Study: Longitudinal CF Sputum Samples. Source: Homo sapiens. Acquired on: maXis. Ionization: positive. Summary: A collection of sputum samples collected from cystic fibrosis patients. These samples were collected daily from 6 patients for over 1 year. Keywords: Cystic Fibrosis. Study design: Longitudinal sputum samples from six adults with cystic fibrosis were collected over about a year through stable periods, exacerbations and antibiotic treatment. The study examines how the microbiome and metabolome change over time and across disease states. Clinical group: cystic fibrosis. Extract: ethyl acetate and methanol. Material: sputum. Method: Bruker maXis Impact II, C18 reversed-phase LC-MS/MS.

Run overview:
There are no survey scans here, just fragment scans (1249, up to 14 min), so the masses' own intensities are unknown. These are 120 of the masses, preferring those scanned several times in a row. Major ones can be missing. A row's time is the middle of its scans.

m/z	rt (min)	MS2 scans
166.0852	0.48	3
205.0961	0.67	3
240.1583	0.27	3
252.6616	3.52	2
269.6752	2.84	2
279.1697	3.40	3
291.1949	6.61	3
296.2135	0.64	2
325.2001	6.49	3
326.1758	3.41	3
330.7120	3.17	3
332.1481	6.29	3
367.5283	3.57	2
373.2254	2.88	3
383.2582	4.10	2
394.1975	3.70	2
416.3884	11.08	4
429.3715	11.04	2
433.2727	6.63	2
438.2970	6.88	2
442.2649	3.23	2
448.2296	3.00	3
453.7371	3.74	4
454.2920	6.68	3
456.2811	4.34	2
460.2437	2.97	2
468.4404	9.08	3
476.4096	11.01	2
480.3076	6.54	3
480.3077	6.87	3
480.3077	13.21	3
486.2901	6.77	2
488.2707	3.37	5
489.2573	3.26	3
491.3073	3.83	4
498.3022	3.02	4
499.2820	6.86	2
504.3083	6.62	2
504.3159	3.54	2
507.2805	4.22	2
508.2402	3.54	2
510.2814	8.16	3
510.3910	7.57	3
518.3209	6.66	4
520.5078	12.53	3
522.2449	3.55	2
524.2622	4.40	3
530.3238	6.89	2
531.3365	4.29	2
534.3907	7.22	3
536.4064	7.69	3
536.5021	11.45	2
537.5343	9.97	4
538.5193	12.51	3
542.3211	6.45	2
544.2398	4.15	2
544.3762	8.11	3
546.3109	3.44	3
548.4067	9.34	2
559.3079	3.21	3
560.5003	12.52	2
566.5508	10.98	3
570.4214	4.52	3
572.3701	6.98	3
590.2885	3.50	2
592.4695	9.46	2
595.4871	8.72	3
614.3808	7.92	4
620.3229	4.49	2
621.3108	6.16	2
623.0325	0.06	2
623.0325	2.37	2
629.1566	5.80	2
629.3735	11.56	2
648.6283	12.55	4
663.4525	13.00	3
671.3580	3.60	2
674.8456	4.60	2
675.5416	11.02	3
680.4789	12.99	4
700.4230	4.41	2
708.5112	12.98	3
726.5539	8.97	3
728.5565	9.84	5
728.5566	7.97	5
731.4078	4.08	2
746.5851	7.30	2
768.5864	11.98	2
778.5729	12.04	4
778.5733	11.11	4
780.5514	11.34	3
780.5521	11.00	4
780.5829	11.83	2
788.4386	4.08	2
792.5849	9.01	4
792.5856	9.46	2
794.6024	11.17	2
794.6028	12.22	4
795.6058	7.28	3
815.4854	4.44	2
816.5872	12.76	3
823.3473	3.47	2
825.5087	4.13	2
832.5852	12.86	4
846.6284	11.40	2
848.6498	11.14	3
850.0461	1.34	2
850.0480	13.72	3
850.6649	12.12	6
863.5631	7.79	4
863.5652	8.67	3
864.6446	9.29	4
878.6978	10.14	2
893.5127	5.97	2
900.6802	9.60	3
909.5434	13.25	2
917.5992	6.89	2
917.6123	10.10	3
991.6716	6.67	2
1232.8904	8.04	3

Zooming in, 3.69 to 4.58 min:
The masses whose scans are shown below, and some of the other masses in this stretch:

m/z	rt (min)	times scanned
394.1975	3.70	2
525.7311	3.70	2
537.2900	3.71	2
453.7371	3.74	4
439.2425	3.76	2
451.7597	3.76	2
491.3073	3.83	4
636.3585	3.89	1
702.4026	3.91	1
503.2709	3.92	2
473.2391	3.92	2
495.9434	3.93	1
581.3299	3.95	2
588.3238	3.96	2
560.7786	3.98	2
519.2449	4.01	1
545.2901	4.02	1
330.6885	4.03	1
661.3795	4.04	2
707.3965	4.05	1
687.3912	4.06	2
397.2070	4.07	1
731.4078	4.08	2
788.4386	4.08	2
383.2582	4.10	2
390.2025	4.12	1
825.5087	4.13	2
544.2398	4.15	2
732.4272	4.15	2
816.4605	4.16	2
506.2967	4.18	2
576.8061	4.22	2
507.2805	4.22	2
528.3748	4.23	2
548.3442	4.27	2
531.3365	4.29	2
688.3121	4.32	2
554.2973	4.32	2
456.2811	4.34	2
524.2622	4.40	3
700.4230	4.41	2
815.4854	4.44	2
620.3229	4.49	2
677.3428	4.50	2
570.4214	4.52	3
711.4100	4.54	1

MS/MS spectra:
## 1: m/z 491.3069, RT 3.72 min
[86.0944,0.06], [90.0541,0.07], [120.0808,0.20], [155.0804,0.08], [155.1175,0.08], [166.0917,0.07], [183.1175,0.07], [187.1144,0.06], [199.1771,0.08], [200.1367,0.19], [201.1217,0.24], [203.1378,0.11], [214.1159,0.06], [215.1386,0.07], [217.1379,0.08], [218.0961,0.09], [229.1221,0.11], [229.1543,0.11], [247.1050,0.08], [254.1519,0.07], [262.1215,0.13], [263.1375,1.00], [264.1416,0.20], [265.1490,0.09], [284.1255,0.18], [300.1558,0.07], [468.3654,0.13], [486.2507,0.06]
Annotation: Low-mass fragments fit 155.1175 C8H15N2O+, 155.0804 C7H11N2O2+, 90.0541 C3H8NO2+.

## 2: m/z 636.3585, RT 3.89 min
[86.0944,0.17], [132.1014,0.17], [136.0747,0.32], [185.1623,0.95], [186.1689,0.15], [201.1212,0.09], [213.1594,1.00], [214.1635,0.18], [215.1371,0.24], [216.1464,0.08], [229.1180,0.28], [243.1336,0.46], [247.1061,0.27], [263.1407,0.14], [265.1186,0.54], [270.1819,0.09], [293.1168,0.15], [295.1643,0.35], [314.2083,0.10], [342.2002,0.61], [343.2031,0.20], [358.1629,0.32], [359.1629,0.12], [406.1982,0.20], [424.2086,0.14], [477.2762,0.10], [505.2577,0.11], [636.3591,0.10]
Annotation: C31H50N5O9+; most likely C31H49N5O9 as [M+H]+. No structure assigned.
Peak assignments:
  132.1014 C6H14NO2+
  136.0747 C8H10NO+
  201.1212 C9H17N2O3+
  215.1371 C10H19N2O3+
  247.1061 C13H15N2O3+
  263.1407 C19H19O+
  265.1186 C16H15N3O+•
  293.1168 C22H15N+•
  295.1643 C15H23N2O4+
  342.2002 C16H28N3O5+
  358.1629 C20H24NO5+
  636.3591 precursor

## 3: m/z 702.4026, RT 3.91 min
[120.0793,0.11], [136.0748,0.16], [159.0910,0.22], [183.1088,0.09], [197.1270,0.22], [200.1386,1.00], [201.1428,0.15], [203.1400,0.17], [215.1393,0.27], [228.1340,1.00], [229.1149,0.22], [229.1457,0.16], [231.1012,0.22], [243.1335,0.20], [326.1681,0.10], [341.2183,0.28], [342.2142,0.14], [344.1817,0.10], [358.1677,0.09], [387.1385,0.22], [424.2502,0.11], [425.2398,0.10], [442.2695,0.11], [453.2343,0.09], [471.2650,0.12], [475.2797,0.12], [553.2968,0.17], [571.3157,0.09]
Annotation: C31H56N7O11+; most likely C31H55N7O11 as [M+H]+. No structure assigned. Class: Carboxylic acids and derivatives.
Peak assignments:
  120.0793 C8H10N+
  136.0748 C8H10NO+
  159.0910 C10H11N2+
  197.1270 C10H17N2O2+
  200.1386 C9H18N3O2+
  203.1400 C12H17N3+•
  215.1393 C13H17N3+•
  229.1149 C8H15N5O3+•
  243.1335 C12H15N6+
  326.1681 C15H24N3O5+
  358.1677 C13H28NO10+
  387.1385 C16H23N2O9+

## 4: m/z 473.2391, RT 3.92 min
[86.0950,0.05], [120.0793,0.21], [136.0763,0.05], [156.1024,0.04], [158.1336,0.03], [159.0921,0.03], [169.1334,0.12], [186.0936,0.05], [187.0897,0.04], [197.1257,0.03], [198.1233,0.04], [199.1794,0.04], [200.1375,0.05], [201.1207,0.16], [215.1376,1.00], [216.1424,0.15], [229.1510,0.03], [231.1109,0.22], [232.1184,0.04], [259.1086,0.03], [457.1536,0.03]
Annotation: Tentative composition C24H33N4O6+. A better scan would help confirm this.
Peak assignments:
  86.0950 C5H12N+
  120.0793 C8H10N+
  200.1375 C9H18N3O2+
  215.1376 C10H19N2O3+
  231.1109 C13H15N2O2+

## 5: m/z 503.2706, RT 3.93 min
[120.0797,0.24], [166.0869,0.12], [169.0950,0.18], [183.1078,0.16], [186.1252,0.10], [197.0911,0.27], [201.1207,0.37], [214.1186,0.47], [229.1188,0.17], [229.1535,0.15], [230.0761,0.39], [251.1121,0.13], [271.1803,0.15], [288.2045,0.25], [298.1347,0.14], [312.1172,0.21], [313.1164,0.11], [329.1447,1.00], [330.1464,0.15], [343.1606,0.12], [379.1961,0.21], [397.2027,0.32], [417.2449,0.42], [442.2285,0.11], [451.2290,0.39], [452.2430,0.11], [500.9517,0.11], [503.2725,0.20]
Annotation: Low-mass fragments fit 120.0797 C8H10N+.

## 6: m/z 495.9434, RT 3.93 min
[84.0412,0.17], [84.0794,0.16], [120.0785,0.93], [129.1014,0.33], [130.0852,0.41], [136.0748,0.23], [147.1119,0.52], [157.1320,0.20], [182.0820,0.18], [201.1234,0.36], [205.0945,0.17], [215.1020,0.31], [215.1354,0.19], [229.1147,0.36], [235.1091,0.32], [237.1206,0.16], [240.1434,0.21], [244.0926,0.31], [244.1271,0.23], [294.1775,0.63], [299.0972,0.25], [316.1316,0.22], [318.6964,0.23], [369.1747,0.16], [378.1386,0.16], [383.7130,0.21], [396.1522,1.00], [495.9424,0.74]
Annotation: Low-mass fragments fit 147.1119 C6H15N2O2+, 136.0748 C8H10NO+, 130.0852 C6H12NO2+, 129.1014 C6H13N2O+.

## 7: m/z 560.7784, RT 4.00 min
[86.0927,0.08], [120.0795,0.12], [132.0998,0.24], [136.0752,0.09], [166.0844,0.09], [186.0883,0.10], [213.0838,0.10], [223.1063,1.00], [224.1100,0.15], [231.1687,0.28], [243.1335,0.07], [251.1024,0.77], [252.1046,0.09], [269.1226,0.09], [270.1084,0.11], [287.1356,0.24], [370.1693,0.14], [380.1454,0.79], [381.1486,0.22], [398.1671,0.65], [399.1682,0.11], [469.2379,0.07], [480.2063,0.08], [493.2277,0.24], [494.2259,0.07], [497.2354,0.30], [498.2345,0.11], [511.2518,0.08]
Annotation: Low-mass fragments fit 136.0752 C8H10NO+, 120.0795 C8H10N+.

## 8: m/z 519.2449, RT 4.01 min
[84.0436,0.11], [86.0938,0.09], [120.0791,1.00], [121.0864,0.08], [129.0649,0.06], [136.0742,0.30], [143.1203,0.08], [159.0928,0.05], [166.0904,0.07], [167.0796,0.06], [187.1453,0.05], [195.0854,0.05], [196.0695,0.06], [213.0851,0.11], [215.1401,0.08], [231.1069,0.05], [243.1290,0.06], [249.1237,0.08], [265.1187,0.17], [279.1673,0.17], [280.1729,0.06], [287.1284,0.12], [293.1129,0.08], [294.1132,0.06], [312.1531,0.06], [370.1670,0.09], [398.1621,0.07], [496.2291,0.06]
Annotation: Tentative composition C25H35N4O8+. A better scan would help confirm this.
Peak assignments:
  84.0436 C4H6NO+
  120.0791 C8H10N+
  129.0649 C5H9N2O2+
  136.0742 C8H10NO+
  167.0796 C8H11N2O2+
  196.0695 C8H10N3O3+
  213.0851 C9H13N2O4+
  231.1069 C8H15N4O4+
  243.1290 C6H19N4O6+
  265.1187 C16H15N3O+•
  279.1673 C15H23N2O3+
  312.1531 C14H22N3O5+
Possible structures for C25H36N4O9 [M+H-H2O]+ (probability):
  CCC(C)C(NC(=O)C(CCC(=O)O)NC(=O)C(CCC(=O)O)NC(=O)C(N)Cc1ccccc1)C(=O)O, p=0.11
  not listed, p=0.89

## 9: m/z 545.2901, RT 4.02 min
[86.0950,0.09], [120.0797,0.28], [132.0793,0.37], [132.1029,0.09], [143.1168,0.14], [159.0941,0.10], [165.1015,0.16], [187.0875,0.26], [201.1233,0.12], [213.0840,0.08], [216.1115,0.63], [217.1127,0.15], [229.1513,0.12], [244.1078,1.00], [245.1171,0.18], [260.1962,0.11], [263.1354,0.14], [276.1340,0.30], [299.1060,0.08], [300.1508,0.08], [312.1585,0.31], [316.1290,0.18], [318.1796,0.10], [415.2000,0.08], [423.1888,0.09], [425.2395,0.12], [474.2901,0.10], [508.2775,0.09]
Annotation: Low-mass fragments fit 165.1015 C9H13N2O+, 143.1168 C7H15N2O+, 132.0793 C9H10N+, 120.0797 C8H10N+.

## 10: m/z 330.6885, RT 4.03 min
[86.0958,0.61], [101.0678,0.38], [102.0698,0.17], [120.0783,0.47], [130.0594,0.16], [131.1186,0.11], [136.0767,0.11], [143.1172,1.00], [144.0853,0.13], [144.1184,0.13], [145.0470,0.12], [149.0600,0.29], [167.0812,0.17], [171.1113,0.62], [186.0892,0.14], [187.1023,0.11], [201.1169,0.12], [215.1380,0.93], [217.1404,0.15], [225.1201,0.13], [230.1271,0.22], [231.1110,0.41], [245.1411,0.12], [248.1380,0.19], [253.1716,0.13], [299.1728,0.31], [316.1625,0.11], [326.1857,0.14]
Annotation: Low-mass fragments fit 86.0958 C5H12N+.

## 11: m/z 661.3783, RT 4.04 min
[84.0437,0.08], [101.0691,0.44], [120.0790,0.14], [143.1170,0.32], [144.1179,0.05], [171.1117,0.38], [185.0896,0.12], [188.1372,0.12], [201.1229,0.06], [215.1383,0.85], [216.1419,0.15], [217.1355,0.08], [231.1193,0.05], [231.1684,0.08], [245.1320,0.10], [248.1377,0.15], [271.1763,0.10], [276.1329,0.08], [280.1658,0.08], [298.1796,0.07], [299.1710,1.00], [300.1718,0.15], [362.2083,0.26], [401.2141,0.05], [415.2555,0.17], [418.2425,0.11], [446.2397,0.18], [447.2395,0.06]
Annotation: Low-mass fragments fit 171.1117 C8H15N2O2+, 143.1170 C7H15N2O+, 84.0437 C4H6NO+.

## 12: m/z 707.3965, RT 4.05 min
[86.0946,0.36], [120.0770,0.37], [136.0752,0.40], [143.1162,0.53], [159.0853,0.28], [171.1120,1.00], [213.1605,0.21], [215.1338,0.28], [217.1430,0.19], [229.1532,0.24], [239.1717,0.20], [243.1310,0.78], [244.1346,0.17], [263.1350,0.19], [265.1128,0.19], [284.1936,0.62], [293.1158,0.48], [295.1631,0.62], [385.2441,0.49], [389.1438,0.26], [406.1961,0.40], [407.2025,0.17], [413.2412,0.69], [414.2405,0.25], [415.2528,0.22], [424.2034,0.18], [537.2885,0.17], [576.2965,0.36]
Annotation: C34H55N6O10+; most likely C34H54N6O10 as [M+H]+. No structure assigned. A better scan would help confirm this.
Peak assignments:
  136.0752 C8H10NO+
  143.1162 C7H15N2O+
  171.1120 C8H15N2O2+
  217.1430 C12H17N4+
  229.1532 C11H21N2O3+
  239.1717 C11H21N5O+•
  243.1310 C9H17N5O3+•
  265.1128 C8H17N4O6+
  284.1936 C12H24N6O2+•
  293.1158 C19H17O3+
  295.1631 C15H23N2O4+
  389.1438 C18H21N4O6+
  413.2412 C24H33N2O4+
  415.2528 C19H35N4O6+
  537.2885 C26H41N4O8+
  576.2965 C28H42N5O8+

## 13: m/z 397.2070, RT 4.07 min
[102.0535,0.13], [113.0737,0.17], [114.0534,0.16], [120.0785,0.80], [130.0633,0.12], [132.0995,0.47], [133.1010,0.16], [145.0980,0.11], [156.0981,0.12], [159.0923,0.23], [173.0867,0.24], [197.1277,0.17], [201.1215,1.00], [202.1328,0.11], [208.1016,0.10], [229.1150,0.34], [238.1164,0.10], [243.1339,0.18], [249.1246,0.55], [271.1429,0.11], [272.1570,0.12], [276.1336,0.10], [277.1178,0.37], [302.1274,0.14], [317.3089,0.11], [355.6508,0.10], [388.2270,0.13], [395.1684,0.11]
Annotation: Tentative composition C18H29N4O6+. A better scan would help confirm this.
Peak assignments:
  102.0535 C4H8NO2+
  114.0534 C5H8NO2+
  130.0633 C9H8N+
  197.1277 C10H17N2O2+
  201.1215 C9H17N2O3+
  202.1328 C12H16N3+
  238.1164 C11H16N3O3+
  243.1339 C14H17N3O+•
  249.1246 C16H15N3+•
  271.1429 C16H19N2O2+

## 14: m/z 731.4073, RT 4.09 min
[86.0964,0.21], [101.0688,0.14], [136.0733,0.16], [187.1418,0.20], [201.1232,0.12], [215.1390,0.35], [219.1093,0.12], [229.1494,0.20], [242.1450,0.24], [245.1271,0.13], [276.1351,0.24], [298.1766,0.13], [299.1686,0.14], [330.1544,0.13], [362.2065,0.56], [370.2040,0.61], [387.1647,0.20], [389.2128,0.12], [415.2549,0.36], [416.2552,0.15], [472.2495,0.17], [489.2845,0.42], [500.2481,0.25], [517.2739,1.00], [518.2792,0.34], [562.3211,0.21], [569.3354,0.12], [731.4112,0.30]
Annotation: C35H55N8O9+; most likely C35H54N8O9 as [M+H]+. No structure assigned. A better scan would help confirm this.
Peak assignments:
  86.0964 C5H12N+
  136.0733 C6H8N4+•
  219.1093 C8H11N8+
  242.1450 C6H20N5O5+
  245.1271 C14H17N2O2+
  276.1351 C17H16N4+•
  330.1544 C16H20N5O3+
  370.2040 C15H32NO9+
  416.2552 C28H34NO2+
  500.2481 C25H34N5O6+
  569.3354 C25H45N8O7+
  731.4112 precursor

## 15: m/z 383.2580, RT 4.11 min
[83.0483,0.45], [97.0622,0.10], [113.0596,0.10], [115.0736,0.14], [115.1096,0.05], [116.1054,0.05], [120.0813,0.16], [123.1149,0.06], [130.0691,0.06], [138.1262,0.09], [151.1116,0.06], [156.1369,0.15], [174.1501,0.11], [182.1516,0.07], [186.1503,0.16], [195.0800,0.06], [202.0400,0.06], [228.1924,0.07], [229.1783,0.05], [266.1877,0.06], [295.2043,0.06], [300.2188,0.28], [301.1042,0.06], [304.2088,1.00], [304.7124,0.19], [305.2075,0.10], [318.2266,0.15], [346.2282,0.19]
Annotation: Low-mass fragments fit 138.1262 C9H16N+, 113.0596 C6H9O2+.

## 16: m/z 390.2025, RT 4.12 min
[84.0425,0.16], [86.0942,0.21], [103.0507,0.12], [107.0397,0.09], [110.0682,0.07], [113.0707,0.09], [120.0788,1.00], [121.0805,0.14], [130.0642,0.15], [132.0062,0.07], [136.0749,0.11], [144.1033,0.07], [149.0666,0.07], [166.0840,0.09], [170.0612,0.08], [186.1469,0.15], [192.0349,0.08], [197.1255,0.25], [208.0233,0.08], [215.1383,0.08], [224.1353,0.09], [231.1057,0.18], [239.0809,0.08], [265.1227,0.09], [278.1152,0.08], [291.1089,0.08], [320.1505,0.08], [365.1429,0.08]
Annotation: Tentative composition C20H28N3O5+.

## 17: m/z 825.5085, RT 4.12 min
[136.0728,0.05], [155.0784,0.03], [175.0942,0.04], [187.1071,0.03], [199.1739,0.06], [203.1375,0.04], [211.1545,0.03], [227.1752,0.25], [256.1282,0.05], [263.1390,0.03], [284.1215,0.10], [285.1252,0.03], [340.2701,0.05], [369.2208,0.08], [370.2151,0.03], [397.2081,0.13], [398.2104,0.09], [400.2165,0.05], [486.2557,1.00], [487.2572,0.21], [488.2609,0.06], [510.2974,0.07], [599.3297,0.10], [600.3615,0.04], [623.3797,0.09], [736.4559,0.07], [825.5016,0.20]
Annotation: Tentative composition C39H69N8O11+.
Peak assignments:
  284.1215 C12H18N3O5+
  486.2557 C26H36N3O6+
  599.3297 C22H47N8O11+
  736.4559 C36H62N7O9+
  825.5016 precursor

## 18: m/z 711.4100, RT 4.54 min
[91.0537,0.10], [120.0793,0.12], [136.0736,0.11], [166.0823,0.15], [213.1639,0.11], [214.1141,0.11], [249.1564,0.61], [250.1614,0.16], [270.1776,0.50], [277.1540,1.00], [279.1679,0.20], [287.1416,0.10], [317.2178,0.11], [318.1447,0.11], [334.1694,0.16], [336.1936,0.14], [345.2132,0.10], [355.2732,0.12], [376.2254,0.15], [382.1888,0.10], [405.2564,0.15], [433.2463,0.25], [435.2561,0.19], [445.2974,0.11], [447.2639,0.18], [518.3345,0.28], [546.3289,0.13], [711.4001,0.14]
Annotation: C37H55N6O8+; most likely C37H54N6O8 as [M+H]+. No structure assigned. Class: Carboxylic acids and derivatives.
Peak assignments:
  91.0537 C7H7+
  120.0793 C8H10N+
  136.0736 C6H8N4+•
  270.1776 C11H22N6O2+•
  279.1679 C15H23N2O3+
  287.1416 C21H19O+
  334.1694 C12H24N5O6+
  336.1936 C22H26NO2+
  355.2732 C23H35N2O+
  376.2254 C25H30NO2+
  382.1888 C25H24N3O+
  433.2463 C27H33N2O3+
  435.2561 C22H35N4O5+
  445.2974 C21H41N4O6+
  447.2639 C19H37N5O7+•
  518.3345 C32H44N3O3+
  546.3289 C33H44N3O4+
  711.4001 precursor

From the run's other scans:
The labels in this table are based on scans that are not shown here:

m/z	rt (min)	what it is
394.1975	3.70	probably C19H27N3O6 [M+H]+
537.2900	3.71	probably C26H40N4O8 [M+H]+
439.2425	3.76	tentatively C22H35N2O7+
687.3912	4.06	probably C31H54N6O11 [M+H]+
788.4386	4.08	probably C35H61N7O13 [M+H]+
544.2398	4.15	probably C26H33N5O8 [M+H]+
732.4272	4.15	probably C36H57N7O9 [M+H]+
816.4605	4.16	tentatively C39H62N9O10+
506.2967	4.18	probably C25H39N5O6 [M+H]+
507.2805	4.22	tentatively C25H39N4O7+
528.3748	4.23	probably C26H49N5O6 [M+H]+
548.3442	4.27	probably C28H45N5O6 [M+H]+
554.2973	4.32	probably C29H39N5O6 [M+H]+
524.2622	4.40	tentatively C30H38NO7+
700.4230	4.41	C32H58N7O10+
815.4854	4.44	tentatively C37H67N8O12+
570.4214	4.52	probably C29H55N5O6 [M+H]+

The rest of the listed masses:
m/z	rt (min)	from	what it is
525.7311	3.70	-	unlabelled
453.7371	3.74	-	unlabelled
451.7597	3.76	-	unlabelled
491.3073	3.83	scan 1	unlabelled
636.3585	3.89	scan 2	probably C31H49N5O9 [M+H]+
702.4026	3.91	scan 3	probably C31H55N7O11 [M+H]+
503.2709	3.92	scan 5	unlabelled
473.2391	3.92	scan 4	tentatively C24H33N4O6+
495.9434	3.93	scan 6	unlabelled
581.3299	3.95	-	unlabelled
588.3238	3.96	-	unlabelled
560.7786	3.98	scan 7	unlabelled
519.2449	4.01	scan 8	tentatively C25H35N4O8+
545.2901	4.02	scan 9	unlabelled
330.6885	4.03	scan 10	unlabelled
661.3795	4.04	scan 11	unlabelled
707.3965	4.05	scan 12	probably C34H54N6O10 [M+H]+
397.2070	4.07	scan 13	tentatively C18H29N4O6+
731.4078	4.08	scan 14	probably C35H54N8O9 [M+H]+
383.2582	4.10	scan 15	unlabelled
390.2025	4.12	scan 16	tentatively C20H28N3O5+
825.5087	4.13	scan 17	tentatively C39H69N8O11+
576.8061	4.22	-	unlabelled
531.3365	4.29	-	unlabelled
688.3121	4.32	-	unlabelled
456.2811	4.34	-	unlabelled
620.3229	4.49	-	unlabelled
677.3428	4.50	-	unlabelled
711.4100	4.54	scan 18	probably C37H54N6O8 [M+H]+